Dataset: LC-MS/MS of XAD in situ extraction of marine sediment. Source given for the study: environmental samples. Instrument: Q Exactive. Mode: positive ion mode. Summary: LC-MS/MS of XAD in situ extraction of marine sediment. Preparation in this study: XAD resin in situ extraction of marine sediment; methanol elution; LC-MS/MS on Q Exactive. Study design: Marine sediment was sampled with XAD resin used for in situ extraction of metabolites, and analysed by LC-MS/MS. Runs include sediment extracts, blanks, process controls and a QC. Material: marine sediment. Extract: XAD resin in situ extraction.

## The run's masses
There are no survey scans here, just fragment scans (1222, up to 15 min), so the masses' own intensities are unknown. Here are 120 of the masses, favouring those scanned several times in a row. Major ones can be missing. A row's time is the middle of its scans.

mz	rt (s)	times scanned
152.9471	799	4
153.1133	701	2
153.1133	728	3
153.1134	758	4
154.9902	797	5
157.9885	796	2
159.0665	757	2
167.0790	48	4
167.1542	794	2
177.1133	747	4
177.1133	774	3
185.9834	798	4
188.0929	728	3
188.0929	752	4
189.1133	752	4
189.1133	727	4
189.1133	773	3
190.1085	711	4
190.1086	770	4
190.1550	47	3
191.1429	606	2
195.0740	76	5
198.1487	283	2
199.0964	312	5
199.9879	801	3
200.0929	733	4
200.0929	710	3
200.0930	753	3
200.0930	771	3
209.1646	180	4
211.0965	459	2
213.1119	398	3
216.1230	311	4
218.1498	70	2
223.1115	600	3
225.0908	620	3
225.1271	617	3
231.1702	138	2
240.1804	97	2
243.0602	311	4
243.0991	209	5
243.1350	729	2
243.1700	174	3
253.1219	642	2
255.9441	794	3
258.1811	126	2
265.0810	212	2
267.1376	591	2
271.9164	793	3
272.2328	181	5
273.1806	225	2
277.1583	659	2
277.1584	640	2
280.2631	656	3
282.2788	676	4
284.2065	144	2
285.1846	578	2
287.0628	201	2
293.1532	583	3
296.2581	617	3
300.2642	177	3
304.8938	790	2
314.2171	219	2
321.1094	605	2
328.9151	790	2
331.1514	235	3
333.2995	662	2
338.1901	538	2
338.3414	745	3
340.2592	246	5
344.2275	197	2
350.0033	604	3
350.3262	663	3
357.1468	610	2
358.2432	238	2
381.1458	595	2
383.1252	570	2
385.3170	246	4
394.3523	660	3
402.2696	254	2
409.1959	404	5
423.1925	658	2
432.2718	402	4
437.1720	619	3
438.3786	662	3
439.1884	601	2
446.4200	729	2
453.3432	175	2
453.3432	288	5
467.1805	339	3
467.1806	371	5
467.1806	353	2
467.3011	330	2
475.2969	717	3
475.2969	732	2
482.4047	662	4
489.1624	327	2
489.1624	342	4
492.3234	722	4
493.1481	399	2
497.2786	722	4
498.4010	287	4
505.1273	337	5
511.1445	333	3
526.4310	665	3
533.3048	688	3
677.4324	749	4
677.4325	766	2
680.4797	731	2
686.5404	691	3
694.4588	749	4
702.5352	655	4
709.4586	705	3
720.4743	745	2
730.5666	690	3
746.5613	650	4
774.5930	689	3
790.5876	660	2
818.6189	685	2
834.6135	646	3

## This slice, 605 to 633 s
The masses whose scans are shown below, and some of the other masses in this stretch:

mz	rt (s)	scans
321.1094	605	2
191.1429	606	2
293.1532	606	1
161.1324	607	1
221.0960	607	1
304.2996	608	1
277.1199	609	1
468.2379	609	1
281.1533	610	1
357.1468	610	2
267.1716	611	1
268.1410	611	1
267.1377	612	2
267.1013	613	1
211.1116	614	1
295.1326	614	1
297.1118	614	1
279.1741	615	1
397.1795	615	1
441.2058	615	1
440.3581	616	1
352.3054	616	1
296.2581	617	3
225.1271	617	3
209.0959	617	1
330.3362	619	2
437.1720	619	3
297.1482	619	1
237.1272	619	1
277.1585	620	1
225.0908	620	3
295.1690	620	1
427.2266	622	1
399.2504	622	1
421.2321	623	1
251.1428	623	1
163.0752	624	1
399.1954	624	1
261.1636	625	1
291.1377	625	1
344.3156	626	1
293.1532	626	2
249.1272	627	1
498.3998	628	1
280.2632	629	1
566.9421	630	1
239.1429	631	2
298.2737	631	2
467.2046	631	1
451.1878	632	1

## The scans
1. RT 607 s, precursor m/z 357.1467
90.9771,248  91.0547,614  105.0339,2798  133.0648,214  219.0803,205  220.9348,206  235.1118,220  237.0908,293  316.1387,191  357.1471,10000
Level 4: C19H26O4 | [M+K]+.
Fragment ions: 357.1471 = C19H26KO4+ precursor; 235.1118 = C17H15O+; 133.0648 = C9H9O+; 105.0339 = C7H5O+; 91.0547 = C7H7+

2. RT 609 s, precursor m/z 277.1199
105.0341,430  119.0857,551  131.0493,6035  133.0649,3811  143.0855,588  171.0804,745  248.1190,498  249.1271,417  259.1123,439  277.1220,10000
Candidate ion formulas, none certain: C12H22O5P+ 0.71. The first would be C12H21O5P as [M+H]+. If C12H22O5P+: peaks explained: 171.0804 C12H11O+, 143.0855 C11H11+, 133.0649 C9H9O+, 131.0493 C9H7O+, 119.0857 C9H11+, 105.0341 C7H5O+.

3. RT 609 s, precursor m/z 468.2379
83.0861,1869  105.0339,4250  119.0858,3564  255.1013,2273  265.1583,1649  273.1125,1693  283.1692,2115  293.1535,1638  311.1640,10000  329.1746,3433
Tentative composition C27H34NO6+.
Fragment ions: 293.1535 = C20H21O2+ loss of C7H13NO4; 283.1692 = C19H23O2+ loss of C8H11NO4; 273.1125 = C16H17O4+ loss of C11H17NO2; 119.0858 = C9H11+; 105.0339 = C7H5O+; 83.0861 = C6H11+

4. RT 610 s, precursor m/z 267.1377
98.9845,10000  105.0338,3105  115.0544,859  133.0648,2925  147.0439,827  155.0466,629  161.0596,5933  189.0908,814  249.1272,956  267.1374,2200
Ion C18H19O2+, likely [M+H]+ of C18H18O2; structure open.
Fragment ions: 267.1374 = C18H19O2+ precursor; 249.1272 = C18H17O+ loss of H2O; 189.0908 = C12H13O2+ loss of C6H6; 161.0596 = C10H9O2+ loss of C8H10; 147.0439 = C9H7O2+ loss of C9H12; 133.0648 = C9H9O+ loss of C9H10O; 115.0544 = C9H7+ loss of C9H12O2; 105.0338 = C7H5O+ loss of C11H14O

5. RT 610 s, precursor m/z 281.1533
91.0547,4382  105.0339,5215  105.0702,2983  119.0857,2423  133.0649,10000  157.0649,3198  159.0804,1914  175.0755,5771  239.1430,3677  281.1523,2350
The ion is C19H21O2+.
Fragment ions: 281.1523 = C19H21O2+ precursor; 239.1430 = C17H19O+ loss of C2H2O; 175.0755 = C11H11O2+ loss of C8H10; 159.0804 = C11H11O+ loss of C8H10O; 157.0649 = C11H9O+ loss of C8H12O; 133.0649 = C9H9O+ loss of C10H12O; 119.0857 = C9H11+ loss of C10H10O2; 105.0702 = C8H9+ loss of C11H12O2; 105.0339 = C7H5O+ loss of C12H16O; 91.0547 = C7H7+ loss of C12H14O2

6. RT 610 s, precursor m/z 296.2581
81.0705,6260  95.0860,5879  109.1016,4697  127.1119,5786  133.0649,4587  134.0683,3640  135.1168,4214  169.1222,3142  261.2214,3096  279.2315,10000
The ion is C18H34NO2+.
Fragment ions: 261.2214 = C18H29O+ loss of H2O + NH3; 169.1222 = C10H17O2+ loss of C8H17N; 135.1168 = C10H15+ loss of C8H19NO2; 133.0649 = C9H9O+; 127.1119 = C8H15O+ loss of C10H19NO; 109.1016 = C8H13+ loss of C10H21NO2; 95.0860 = C7H11+; 81.0705 = C6H9+

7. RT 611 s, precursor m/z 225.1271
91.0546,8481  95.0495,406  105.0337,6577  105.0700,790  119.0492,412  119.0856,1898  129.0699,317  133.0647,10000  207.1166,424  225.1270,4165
The ion is C16H17O+.
Fragment ions: 225.1270 = C16H17O+ precursor; 207.1166 = C16H15+ loss of H2O; 133.0647 = C9H9O+ loss of C7H8; 119.0856 = C9H11+ loss of C7H6O; 119.0492 = C8H7O+ loss of C8H10; 105.0700 = C8H9+ loss of C8H8O; 105.0337 = C7H5O+ loss of C9H12; 95.0495 = C6H7O+ loss of C10H10; 91.0546 = C7H7+ loss of C9H10O

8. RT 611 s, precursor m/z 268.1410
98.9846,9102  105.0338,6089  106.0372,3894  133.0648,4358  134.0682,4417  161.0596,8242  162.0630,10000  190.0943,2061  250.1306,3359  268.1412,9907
The ion is C18H19O2+. The selected precursor is its M+1 isotope peak.

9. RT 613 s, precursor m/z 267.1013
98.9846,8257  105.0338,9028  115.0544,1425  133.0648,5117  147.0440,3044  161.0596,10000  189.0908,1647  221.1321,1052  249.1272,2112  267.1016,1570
The ion is C17H15O3+.
Fragment ions: 267.1016 = C17H15O3+ precursor; 161.0596 = C10H9O2+ loss of C7H6O; 147.0440 = C9H7O2+ loss of C8H8O; 133.0648 = C9H9O+ loss of C8H6O2; 115.0544 = C9H7+ loss of C8H8O3; 105.0338 = C7H5O+ loss of C10H10O2

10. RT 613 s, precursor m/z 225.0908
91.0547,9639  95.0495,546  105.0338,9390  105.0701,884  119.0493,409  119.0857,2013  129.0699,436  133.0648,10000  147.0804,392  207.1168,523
Ion C15H13O2+, likely [M+H]+ of C15H12O2; structure open.
Fragment ions: 133.0648 = C9H9O+ loss of C6H4O; 129.0699 = C10H9+ loss of C5H4O2; 119.0493 = C8H7O+ loss of C7H6O; 105.0701 = C8H9+ loss of C7H4O2; 105.0338 = C7H5O+ loss of C8H8O; 95.0495 = C6H7O+ loss of C9H6O; 91.0547 = C7H7+ loss of C8H6O2

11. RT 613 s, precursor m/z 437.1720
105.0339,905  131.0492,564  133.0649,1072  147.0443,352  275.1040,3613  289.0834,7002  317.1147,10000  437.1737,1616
By mass alone: 133.0649 C9H9O+, 131.0492 C9H7O+.

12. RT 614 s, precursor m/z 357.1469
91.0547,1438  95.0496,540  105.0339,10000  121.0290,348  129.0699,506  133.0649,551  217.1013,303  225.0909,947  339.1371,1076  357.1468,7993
Best formula C19H26O4 as [M+K]+; not identified further.
Fragment ions: 357.1468 = C19H26KO4+ precursor; 339.1371 = C19H24KO3+ loss of H2O; 133.0649 = C9H9O+; 129.0699 = C10H9+; 105.0339 = C7H5O+; 95.0496 = C6H7O+; 91.0547 = C7H7+

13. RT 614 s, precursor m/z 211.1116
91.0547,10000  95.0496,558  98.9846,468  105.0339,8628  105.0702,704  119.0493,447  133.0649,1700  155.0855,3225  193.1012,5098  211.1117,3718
Ion C15H15O+, likely [M+H]+ of C15H14O; structure open.
Structure candidates for C15H14O [M+H]+, most likely first: Dibenzyl ketone, O=C(Cc1ccccc1)Cc1ccccc1, p=7%; 10-methyl-9,10-dihydroanthracen-9-ol, CC1c2ccccc2C(O)c2ccccc21, p=3%; not listed, p=90%
Fragment ions: 211.1117 = C15H15O+ precursor; 193.1012 = C15H13+ loss of H2O; 155.0855 = C12H11+ loss of C3H4O; 133.0649 = C9H9O+ loss of C6H6; 119.0493 = C8H7O+ loss of C7H8; 105.0702 = C8H9+ loss of C7H6O; 105.0339 = C7H5O+ loss of C8H10; 95.0496 = C6H7O+ loss of C9H8; 91.0547 = C7H7+ loss of C8H8O

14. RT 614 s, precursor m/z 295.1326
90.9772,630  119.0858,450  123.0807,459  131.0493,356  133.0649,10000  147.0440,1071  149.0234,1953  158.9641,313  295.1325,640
The ion is C19H19O3+.
Fragment ions: 295.1325 = C19H19O3+ precursor; 149.0234 = C8H5O3+ loss of C11H14; 147.0440 = C9H7O2+ loss of C10H12O; 133.0649 = C9H9O+ loss of C10H10O2; 123.0807 = C8H11O+ loss of C11H8O2; 119.0858 = C9H11+ loss of C10H8O3

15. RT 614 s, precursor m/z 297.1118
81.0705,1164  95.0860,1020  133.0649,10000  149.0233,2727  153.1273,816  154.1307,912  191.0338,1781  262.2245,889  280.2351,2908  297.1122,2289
Tentative composition C18H17O4+.
Fragment ions: 297.1122 = C18H17O4+ precursor; 191.0338 = C10H7O4+ loss of C8H10; 149.0233 = C8H5O3+ loss of C10H12O; 133.0649 = C9H9O+ loss of C9H8O3; 95.0860 = C7H11+; 81.0705 = C6H9+

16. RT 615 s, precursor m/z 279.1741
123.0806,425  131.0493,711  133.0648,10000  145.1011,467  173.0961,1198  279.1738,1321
The ion is C20H23O+.
Fragment ions: 279.1738 = C20H23O+ precursor; 173.0961 = C12H13O+ loss of C8H10; 145.1011 = C11H13+ loss of C9H10O; 133.0648 = C9H9O+ loss of C11H14; 131.0493 = C9H7O+ loss of C11H16; 123.0806 = C8H11O+ loss of C12H12

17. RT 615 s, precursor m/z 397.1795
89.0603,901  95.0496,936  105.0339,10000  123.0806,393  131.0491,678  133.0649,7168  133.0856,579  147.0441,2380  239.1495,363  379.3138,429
Candidate ion formulas, none certain: C27H25O3+ 0.85. If C27H25O3+: fragments: 147.0441 C9H7O2+, 133.0649 C9H9O+, 131.0491 C9H7O+, 105.0339 C7H5O+, 95.0496 C6H7O+.

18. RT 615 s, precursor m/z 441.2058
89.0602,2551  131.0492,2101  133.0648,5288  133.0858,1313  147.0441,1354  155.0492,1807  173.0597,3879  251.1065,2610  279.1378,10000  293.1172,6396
By mass alone: 133.0858 C6H13O3+, 133.0648 C9H9O+, 131.0492 C9H7O+, 89.0602 C4H9O2+. Commonly read as 89.0602 (polyethylene glycol unit), though other structures fit.

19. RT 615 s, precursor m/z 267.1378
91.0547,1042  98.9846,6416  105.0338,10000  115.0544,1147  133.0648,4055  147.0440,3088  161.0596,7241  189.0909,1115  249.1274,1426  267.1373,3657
Ion C18H19O2+, likely [M+H]+ of C18H18O2; structure open.
Fragment ions: 267.1373 = C18H19O2+ precursor; 249.1274 = C18H17O+ loss of H2O; 189.0909 = C12H13O2+ loss of C6H6; 161.0596 = C10H9O2+ loss of C8H10; 147.0440 = C9H7O2+ loss of C9H12; 133.0648 = C9H9O+ loss of C9H10O; 115.0544 = C9H7+ loss of C9H12O2; 105.0338 = C7H5O+ loss of C11H14O; 91.0547 = C7H7+ loss of C11H12O2

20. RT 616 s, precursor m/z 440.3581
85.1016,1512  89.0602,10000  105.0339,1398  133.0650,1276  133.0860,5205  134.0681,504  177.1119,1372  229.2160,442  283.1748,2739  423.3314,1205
Ion C22H50NO7+, likely [M+NH4]+ of C22H46O7; structure open. Class: Organooxygen compounds.
Structure candidates for C22H46O7 [M+NH4]+, most likely first: CCCCCCCCCCOCCOCCOCCOCCOCCOCCO, p=45%; CC(C)CCCCCCCOCCOCCOCCOCCOCCOCCO, p=6%; not listed, p=49%
Fragment ions: 229.2160 = C14H29O2+; 177.1119 = C8H17O4+; 133.0860 = C6H13O3+; 133.0650 = C9H9O+; 105.0339 = C7H5O+; 89.0602 = C4H9O2+; 85.1016 = C6H13+

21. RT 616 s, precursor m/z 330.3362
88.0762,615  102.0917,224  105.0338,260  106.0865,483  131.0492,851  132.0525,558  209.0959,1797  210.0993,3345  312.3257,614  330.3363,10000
Ion C20H44NO2+, likely [M+NH4]+ of C20H40O2; structure open.

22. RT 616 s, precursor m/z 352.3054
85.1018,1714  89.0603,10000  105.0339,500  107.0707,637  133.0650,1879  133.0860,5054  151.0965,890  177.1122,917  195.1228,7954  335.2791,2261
Ion C18H42NO5+, likely [M+NH4]+ of C18H38O5; structure open. Class: Organooxygen compounds.
Structure candidates for C18H38O5 [M+NH4]+, most likely first: 2-[2-[2-(2-decoxyethoxy)ethoxy]ethoxy]ethanol, CCCCCCCCCCOCCOCCOCCOCCO, p=37%; 2-[2-[2-[2-(8-methylnonoxy)ethoxy]ethoxy]ethoxy]ethanol, CC(C)CCCCCCCOCCOCCOCCOCCO, p=5%; not listed, p=58%
Fragment ions: 195.1228 = C8H19O5+ loss of C10H23N; 151.0965 = C6H15O4+; 107.0707 = C4H11O3+; 85.1018 = C6H13+

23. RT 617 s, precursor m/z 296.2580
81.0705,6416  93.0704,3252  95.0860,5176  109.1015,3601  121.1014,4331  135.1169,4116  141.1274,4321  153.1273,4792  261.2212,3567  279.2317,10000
A weak lead: FA 18:2;O amide, C18H33NO2, [M+H]+.
Fragment ions: 279.2317 = C18H31O2+ loss of NH3; 261.2212 = C18H29O+ loss of H2O + NH3; 153.1273 = C10H17O+ loss of C8H17NO; 141.1274 = C9H17O+ loss of C9H17NO; 135.1169 = C10H15+ loss of C8H19NO2; 121.1014 = C9H13+ loss of C9H21NO2; 109.1015 = C8H13+ loss of C10H21NO2; 95.0860 = C7H11+; 93.0704 = C7H9+; 81.0705 = C6H9+

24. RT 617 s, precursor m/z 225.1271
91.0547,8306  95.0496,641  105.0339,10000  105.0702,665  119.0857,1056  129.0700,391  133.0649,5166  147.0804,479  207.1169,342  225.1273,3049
Ion C16H17O+, likely [M+H]+ of C16H16O; structure open.
Fragment ions: 225.1273 = C16H17O+ precursor; 147.0804 = C10H11O+ loss of C6H6; 133.0649 = C9H9O+ loss of C7H8; 119.0857 = C9H11+ loss of C7H6O; 105.0702 = C8H9+ loss of C8H8O; 105.0339 = C7H5O+ loss of C9H12; 95.0496 = C6H7O+ loss of C10H10; 91.0547 = C7H7+ loss of C9H10O

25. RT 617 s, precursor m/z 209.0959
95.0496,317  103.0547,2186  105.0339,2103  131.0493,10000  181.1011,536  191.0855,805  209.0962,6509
[M+H]+ of Chalcone (C15H12O); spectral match. O=C(C=Cc1ccccc1)c1ccccc1 A positional isomer or stereoisomer could give the same spectrum. Class: Linear 1,3-diarylpropanoids.
Fragment ions: 209.0962 = C15H13O+ precursor; 191.0855 = C15H11+ loss of H2O; 181.1011 = C14H13+ loss of CO; 131.0493 = C9H7O+ loss of C6H6; 105.0339 = C7H5O+ benzoyl; 103.0547 = C8H7+ loss of C7H6O

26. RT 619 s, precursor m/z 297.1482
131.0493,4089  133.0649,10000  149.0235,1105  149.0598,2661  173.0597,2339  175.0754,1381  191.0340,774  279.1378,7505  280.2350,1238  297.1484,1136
The ion is C19H21O3+.
Fragment ions: 297.1484 = C19H21O3+ precursor; 279.1378 = C19H19O2+ loss of H2O; 175.0754 = C11H11O2+ loss of C8H10O; 173.0597 = C11H9O2+ loss of C8H12O; 149.0598 = C9H9O2+ loss of C10H12O; 149.0235 = C8H5O3+ loss of C11H16; 133.0649 = C9H9O+ loss of C10H12O2; 131.0493 = C9H7O+ loss of C10H14O2

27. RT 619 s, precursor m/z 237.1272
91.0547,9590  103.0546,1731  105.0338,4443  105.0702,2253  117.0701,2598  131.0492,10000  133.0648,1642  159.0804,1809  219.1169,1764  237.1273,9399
Ion C17H17O+, likely [M+H]+ of C17H16O; structure open.
Structure candidates for C17H16O [M+H]+, most likely first: 1-(2-ethylphenyl)-3-phenylprop-2-en-1-one, CCc1ccccc1C(=O)C=Cc1ccccc1, p=31%; 3-(2-ethylphenyl)-1-phenylprop-2-en-1-one, CCc1ccccc1C=CC(=O)c1ccccc1, p=4%; not listed, p=65%
Fragment ions: 237.1273 = C17H17O+ precursor; 219.1169 = C17H15+ loss of H2O; 159.0804 = C11H11O+ loss of C6H6; 133.0648 = C9H9O+ loss of C8H8; 131.0492 = C9H7O+ loss of C8H10; 117.0701 = C9H9+ loss of C8H8O; 105.0702 = C8H9+ loss of C9H8O; 105.0338 = C7H5O+ loss of C10H12; 103.0546 = C8H7+ loss of C9H10O; 91.0547 = C7H7+ loss of C10H10O

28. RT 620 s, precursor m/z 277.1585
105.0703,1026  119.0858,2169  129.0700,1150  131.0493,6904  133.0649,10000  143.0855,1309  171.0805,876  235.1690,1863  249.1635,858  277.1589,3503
Tentative composition C20H21O+.
Fragment ions: 277.1589 = C20H21O+ precursor; 249.1635 = C19H21+ loss of CO; 171.0805 = C12H11O+ loss of C8H10; 143.0855 = C11H11+ loss of C9H10O; 133.0649 = C9H9O+ loss of C11H12; 131.0493 = C9H7O+ loss of C11H14; 129.0700 = C10H9+ loss of C10H12O; 119.0858 = C9H11+ loss of C11H10O; 105.0703 = C8H9+ loss of C12H12O

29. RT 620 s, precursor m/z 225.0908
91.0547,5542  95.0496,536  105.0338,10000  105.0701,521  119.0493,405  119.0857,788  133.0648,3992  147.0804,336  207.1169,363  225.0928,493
Ion C15H13O2+, likely [M+H]+ of C15H12O2; structure open.
Fragment ions: 225.0928 = C15H13O2+ precursor; 133.0648 = C9H9O+ loss of C6H4O; 119.0493 = C8H7O+ loss of C7H6O; 105.0701 = C8H9+ loss of C7H4O2; 105.0338 = C7H5O+ loss of C8H8O; 95.0496 = C6H7O+ loss of C9H6O; 91.0547 = C7H7+ loss of C8H6O2

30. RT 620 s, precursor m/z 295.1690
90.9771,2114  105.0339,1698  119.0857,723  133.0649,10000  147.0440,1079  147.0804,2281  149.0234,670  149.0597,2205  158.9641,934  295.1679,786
The ion is C20H23O2+.
Fragment ions: 295.1679 = C20H23O2+ precursor; 149.0597 = C9H9O2+ loss of C11H14; 147.0804 = C10H11O+ loss of C10H12O; 147.0440 = C9H7O2+ loss of C11H16; 133.0649 = C9H9O+ loss of C11H14O; 119.0857 = C9H11+ loss of C11H12O2; 105.0339 = C7H5O+ loss of C13H18O

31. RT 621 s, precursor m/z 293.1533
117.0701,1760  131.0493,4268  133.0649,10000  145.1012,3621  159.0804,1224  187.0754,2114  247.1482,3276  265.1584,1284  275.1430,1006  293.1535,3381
The ion is C20H21O2+.
Fragment ions: 293.1535 = C20H21O2+ precursor; 275.1430 = C20H19O+ loss of H2O; 247.1482 = C19H19+ loss of CH2O2; 187.0754 = C12H11O2+ loss of C8H10; 159.0804 = C11H11O+ loss of C9H10O; 145.1012 = C11H13+ loss of C9H8O2; 133.0649 = C9H9O+ loss of C11H12O; 131.0493 = C9H7O+ loss of C11H14O; 117.0701 = C9H9+ loss of C11H12O2

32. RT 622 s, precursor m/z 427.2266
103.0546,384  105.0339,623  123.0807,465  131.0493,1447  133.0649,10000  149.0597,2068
Candidate ion formulas, none certain: C29H31O3+ 0.88. If C29H31O3+: assigned ions: 149.0597 C9H9O2+, 133.0649 C9H9O+, 131.0493 C9H7O+, 123.0807 C8H11O+, 105.0339 C7H5O+.

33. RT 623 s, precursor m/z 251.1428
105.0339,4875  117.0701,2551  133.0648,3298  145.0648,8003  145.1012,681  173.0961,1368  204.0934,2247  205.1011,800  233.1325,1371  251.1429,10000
Ion C18H19O+, likely [M+H]+ of C18H18O; structure open.
Fragment ions: 251.1429 = C18H19O+ precursor; 233.1325 = C18H17+ loss of H2O; 205.1011 = C16H13+ loss of C2H6O; 204.0934 = C16H12+•; 173.0961 = C12H13O+ loss of C6H6; 145.1012 = C11H13+ loss of C7H6O; 145.0648 = C10H9O+ loss of C8H10; 133.0648 = C9H9O+ loss of C9H10; 117.0701 = C9H9+ loss of C9H10O; 105.0339 = C7H5O+ loss of C11H14

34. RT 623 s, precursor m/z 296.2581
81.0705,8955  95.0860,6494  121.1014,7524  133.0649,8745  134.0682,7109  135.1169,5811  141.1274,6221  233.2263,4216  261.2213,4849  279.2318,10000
The ion is C18H34NO2+.
Fragment ions: 279.2318 = C18H31O2+ loss of NH3; 261.2213 = C18H29O+ loss of H2O + NH3; 233.2263 = C17H29+ loss of CH5NO2; 141.1274 = C9H17O+ loss of C9H17NO; 135.1169 = C10H15+ loss of C8H19NO2; 133.0649 = C9H9O+; 121.1014 = C9H13+ loss of C9H21NO2; 95.0860 = C7H11+; 81.0705 = C6H9+

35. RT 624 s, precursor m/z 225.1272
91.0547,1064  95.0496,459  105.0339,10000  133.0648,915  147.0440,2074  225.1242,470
The ion is C16H17O+.
Fragment ions: 133.0648 = C9H9O+ loss of C7H8; 105.0339 = C7H5O+ loss of C9H12; 95.0496 = C6H7O+ loss of C10H10; 91.0547 = C7H7+ loss of C9H10O

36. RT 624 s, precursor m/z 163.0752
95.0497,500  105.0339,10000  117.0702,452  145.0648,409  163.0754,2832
The ion is C10H11O2+. Possibly formed in the source.
Fragment ions: 163.0754 = C10H11O2+ precursor; 145.0648 = C10H9O+ loss of H2O; 117.0702 = C9H9+ loss of CH2O2; 105.0339 = C7H5O+ loss of C3H6O; 95.0497 = C6H7O+ loss of C4H4O

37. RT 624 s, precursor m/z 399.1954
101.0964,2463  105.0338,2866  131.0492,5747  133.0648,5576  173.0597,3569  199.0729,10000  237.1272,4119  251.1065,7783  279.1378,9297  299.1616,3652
By mass alone: 133.0648 C9H9O+, 131.0492 C9H7O+, 101.0964 C6H13O+.

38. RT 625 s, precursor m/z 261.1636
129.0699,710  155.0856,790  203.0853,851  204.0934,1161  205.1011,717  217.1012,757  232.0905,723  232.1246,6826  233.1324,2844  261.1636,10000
The ion is C20H21+.
Fragment ions: 261.1636 = C20H21+ precursor; 233.1324 = C18H17+ loss of C2H4; 232.1246 = C18H16+•; 217.1012 = C17H13+ loss of C3H8; 205.1011 = C16H13+ loss of C4H8; 204.0934 = C16H12+•; 203.0853 = C16H11+ loss of C4H10; 155.0856 = C12H11+ loss of C8H10; 129.0699 = C10H9+ loss of C10H12

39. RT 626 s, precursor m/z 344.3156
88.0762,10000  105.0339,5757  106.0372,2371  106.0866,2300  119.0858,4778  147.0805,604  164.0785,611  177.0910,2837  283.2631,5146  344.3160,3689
[M+H]+ of C20H41NO3; a weak lead is N,N-bis(2-hydroxyethyl)hexadecanamide, CCCCCCCCCCCCCCCC(=O)N(CCO)CCO or something close to it.
Fragment ions: 344.3160 = C20H42NO3+ precursor; 283.2631 = C18H35O2+ loss of C2H7NO; 119.0858 = C9H11+; 106.0866 = C4H12NO2+; 88.0762 = C4H10NO+

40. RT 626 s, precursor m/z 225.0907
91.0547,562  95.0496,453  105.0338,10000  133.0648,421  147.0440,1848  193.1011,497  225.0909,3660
[M+H]+ of C15H12O2, probably Dibenzoylmethane, O=C(CC(=O)c1ccccc1)c1ccccc1.
Structure candidates for C15H12O2 [M+H]+, most likely first: Dibenzoylmethane, O=C(CC(=O)c1ccccc1)c1ccccc1, p=77%; not listed, p=23%
Fragment ions: 225.0909 = C15H13O2+ precursor; 147.0440 = C9H7O2+ loss of C6H6; 133.0648 = C9H9O+ loss of C6H4O; 105.0338 = C7H5O+ benzoyl; 95.0496 = C6H7O+ loss of C9H6O; 91.0547 = C7H7+ loss of C8H6O2

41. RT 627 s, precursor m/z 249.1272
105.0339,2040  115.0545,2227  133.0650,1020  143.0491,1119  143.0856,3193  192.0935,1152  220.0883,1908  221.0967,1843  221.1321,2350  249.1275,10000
The ion is C18H17O+.
Fragment ions: 249.1275 = C18H17O+ precursor; 221.1321 = C17H17+ loss of CO; 221.0967 = C16H13O+ loss of C2H4; 220.0883 = C16H12O+•; 192.0935 = C15H12+•; 143.0856 = C11H11+ loss of C7H6O; 143.0491 = C10H7O+ loss of C8H10; 133.0650 = C9H9O+ loss of C9H8; 115.0545 = C9H7+ loss of C9H10O; 105.0339 = C7H5O+ loss of C11H12

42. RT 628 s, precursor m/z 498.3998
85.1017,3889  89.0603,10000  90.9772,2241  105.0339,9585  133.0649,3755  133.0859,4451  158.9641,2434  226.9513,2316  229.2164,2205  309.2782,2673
Ion C25H56NO8+, likely [M+NH4]+ of C25H52O8; structure open. Class: Organooxygen compounds. A better scan would help confirm this.
Fragment ions: 229.2164 = C14H29O2+; 133.0859 = C6H13O3+; 133.0649 = C9H9O+; 105.0339 = C7H5O+; 89.0603 = C4H9O2+; 85.1017 = C6H13+

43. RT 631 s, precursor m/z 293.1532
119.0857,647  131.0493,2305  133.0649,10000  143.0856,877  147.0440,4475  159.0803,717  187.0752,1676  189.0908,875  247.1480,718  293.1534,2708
The ion is C20H21O2+.
Fragment ions: 293.1534 = C20H21O2+ precursor; 247.1480 = C19H19+ loss of CH2O2; 189.0908 = C12H13O2+ loss of C8H8; 187.0752 = C12H11O2+ loss of C8H10; 159.0803 = C11H11O+ loss of C9H10O; 147.0440 = C9H7O2+ loss of C11H14; 143.0856 = C11H11+ loss of C9H10O2; 133.0649 = C9H9O+ loss of C11H12O; 131.0493 = C9H7O+ loss of C11H14O; 119.0857 = C9H11+ loss of C11H10O2

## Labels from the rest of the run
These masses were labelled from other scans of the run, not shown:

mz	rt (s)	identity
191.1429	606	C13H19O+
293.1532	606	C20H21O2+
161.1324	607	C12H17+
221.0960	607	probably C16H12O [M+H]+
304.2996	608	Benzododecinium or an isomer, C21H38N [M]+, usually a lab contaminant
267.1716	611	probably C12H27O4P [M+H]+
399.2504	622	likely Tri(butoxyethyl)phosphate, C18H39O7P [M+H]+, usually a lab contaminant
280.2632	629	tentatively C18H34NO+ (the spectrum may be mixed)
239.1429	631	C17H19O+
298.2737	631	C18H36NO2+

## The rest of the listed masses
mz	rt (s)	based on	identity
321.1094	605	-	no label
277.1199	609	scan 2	no label
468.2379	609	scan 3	tentatively C27H34NO6+
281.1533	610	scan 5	C19H21O2+
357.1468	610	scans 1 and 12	probably C19H26O4 [M+K]+
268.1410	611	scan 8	perhaps an isotope peak of C18H19O2+
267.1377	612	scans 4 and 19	probably C18H18O2 [M+H]+
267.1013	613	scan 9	C17H15O3+
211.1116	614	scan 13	probably C15H14O [M+H]+
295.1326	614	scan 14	C19H19O3+
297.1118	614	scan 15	tentatively C18H17O4+
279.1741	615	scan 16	C20H23O+
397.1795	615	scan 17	no label
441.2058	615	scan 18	no label
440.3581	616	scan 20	probably C22H46O7 [M+NH4]+
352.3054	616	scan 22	probably C18H38O5 [M+NH4]+
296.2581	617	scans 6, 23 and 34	tentatively FA 18:2;O amide, C18H33NO2 [M+H]+
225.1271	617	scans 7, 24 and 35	probably C16H16O [M+H]+
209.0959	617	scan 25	putatively Chalcone, C15H12O [M+H]+
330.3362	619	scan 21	probably C20H40O2 [M+NH4]+
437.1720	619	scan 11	no label
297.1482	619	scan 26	C19H21O3+
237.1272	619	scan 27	probably C17H16O [M+H]+
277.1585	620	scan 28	tentatively C20H21O+
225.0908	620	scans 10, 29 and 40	likely Dibenzoylmethane, C15H12O2 [M+H]+
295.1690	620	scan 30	C20H23O2+
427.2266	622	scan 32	no label
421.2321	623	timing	probably [M+Na]+ of the molecule that gives 399.2504 (likely Tri(butoxyethyl)phosphate), usually a lab contaminant
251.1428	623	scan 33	probably C18H18O [M+H]+
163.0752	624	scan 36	C10H11O2+
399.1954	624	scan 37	no label
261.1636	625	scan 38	C20H21+
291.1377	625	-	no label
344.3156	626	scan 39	tentatively N,N-bis(2-hydroxyethyl)hexadecanamide or an isomer, C20H41NO3 [M+H]+, usually a lab contaminant
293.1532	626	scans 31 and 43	C20H21O2+
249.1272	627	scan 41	C18H17O+
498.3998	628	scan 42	probably C25H52O8 [M+NH4]+
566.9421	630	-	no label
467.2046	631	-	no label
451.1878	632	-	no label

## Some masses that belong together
- At 622 s, 2 masses probably come from one molecule, likely Tri(butoxyethyl)phosphate (C18H39O7P), usually a lab contaminant: 399.2504 [M+H]+ and 421.2321 [M+Na]+.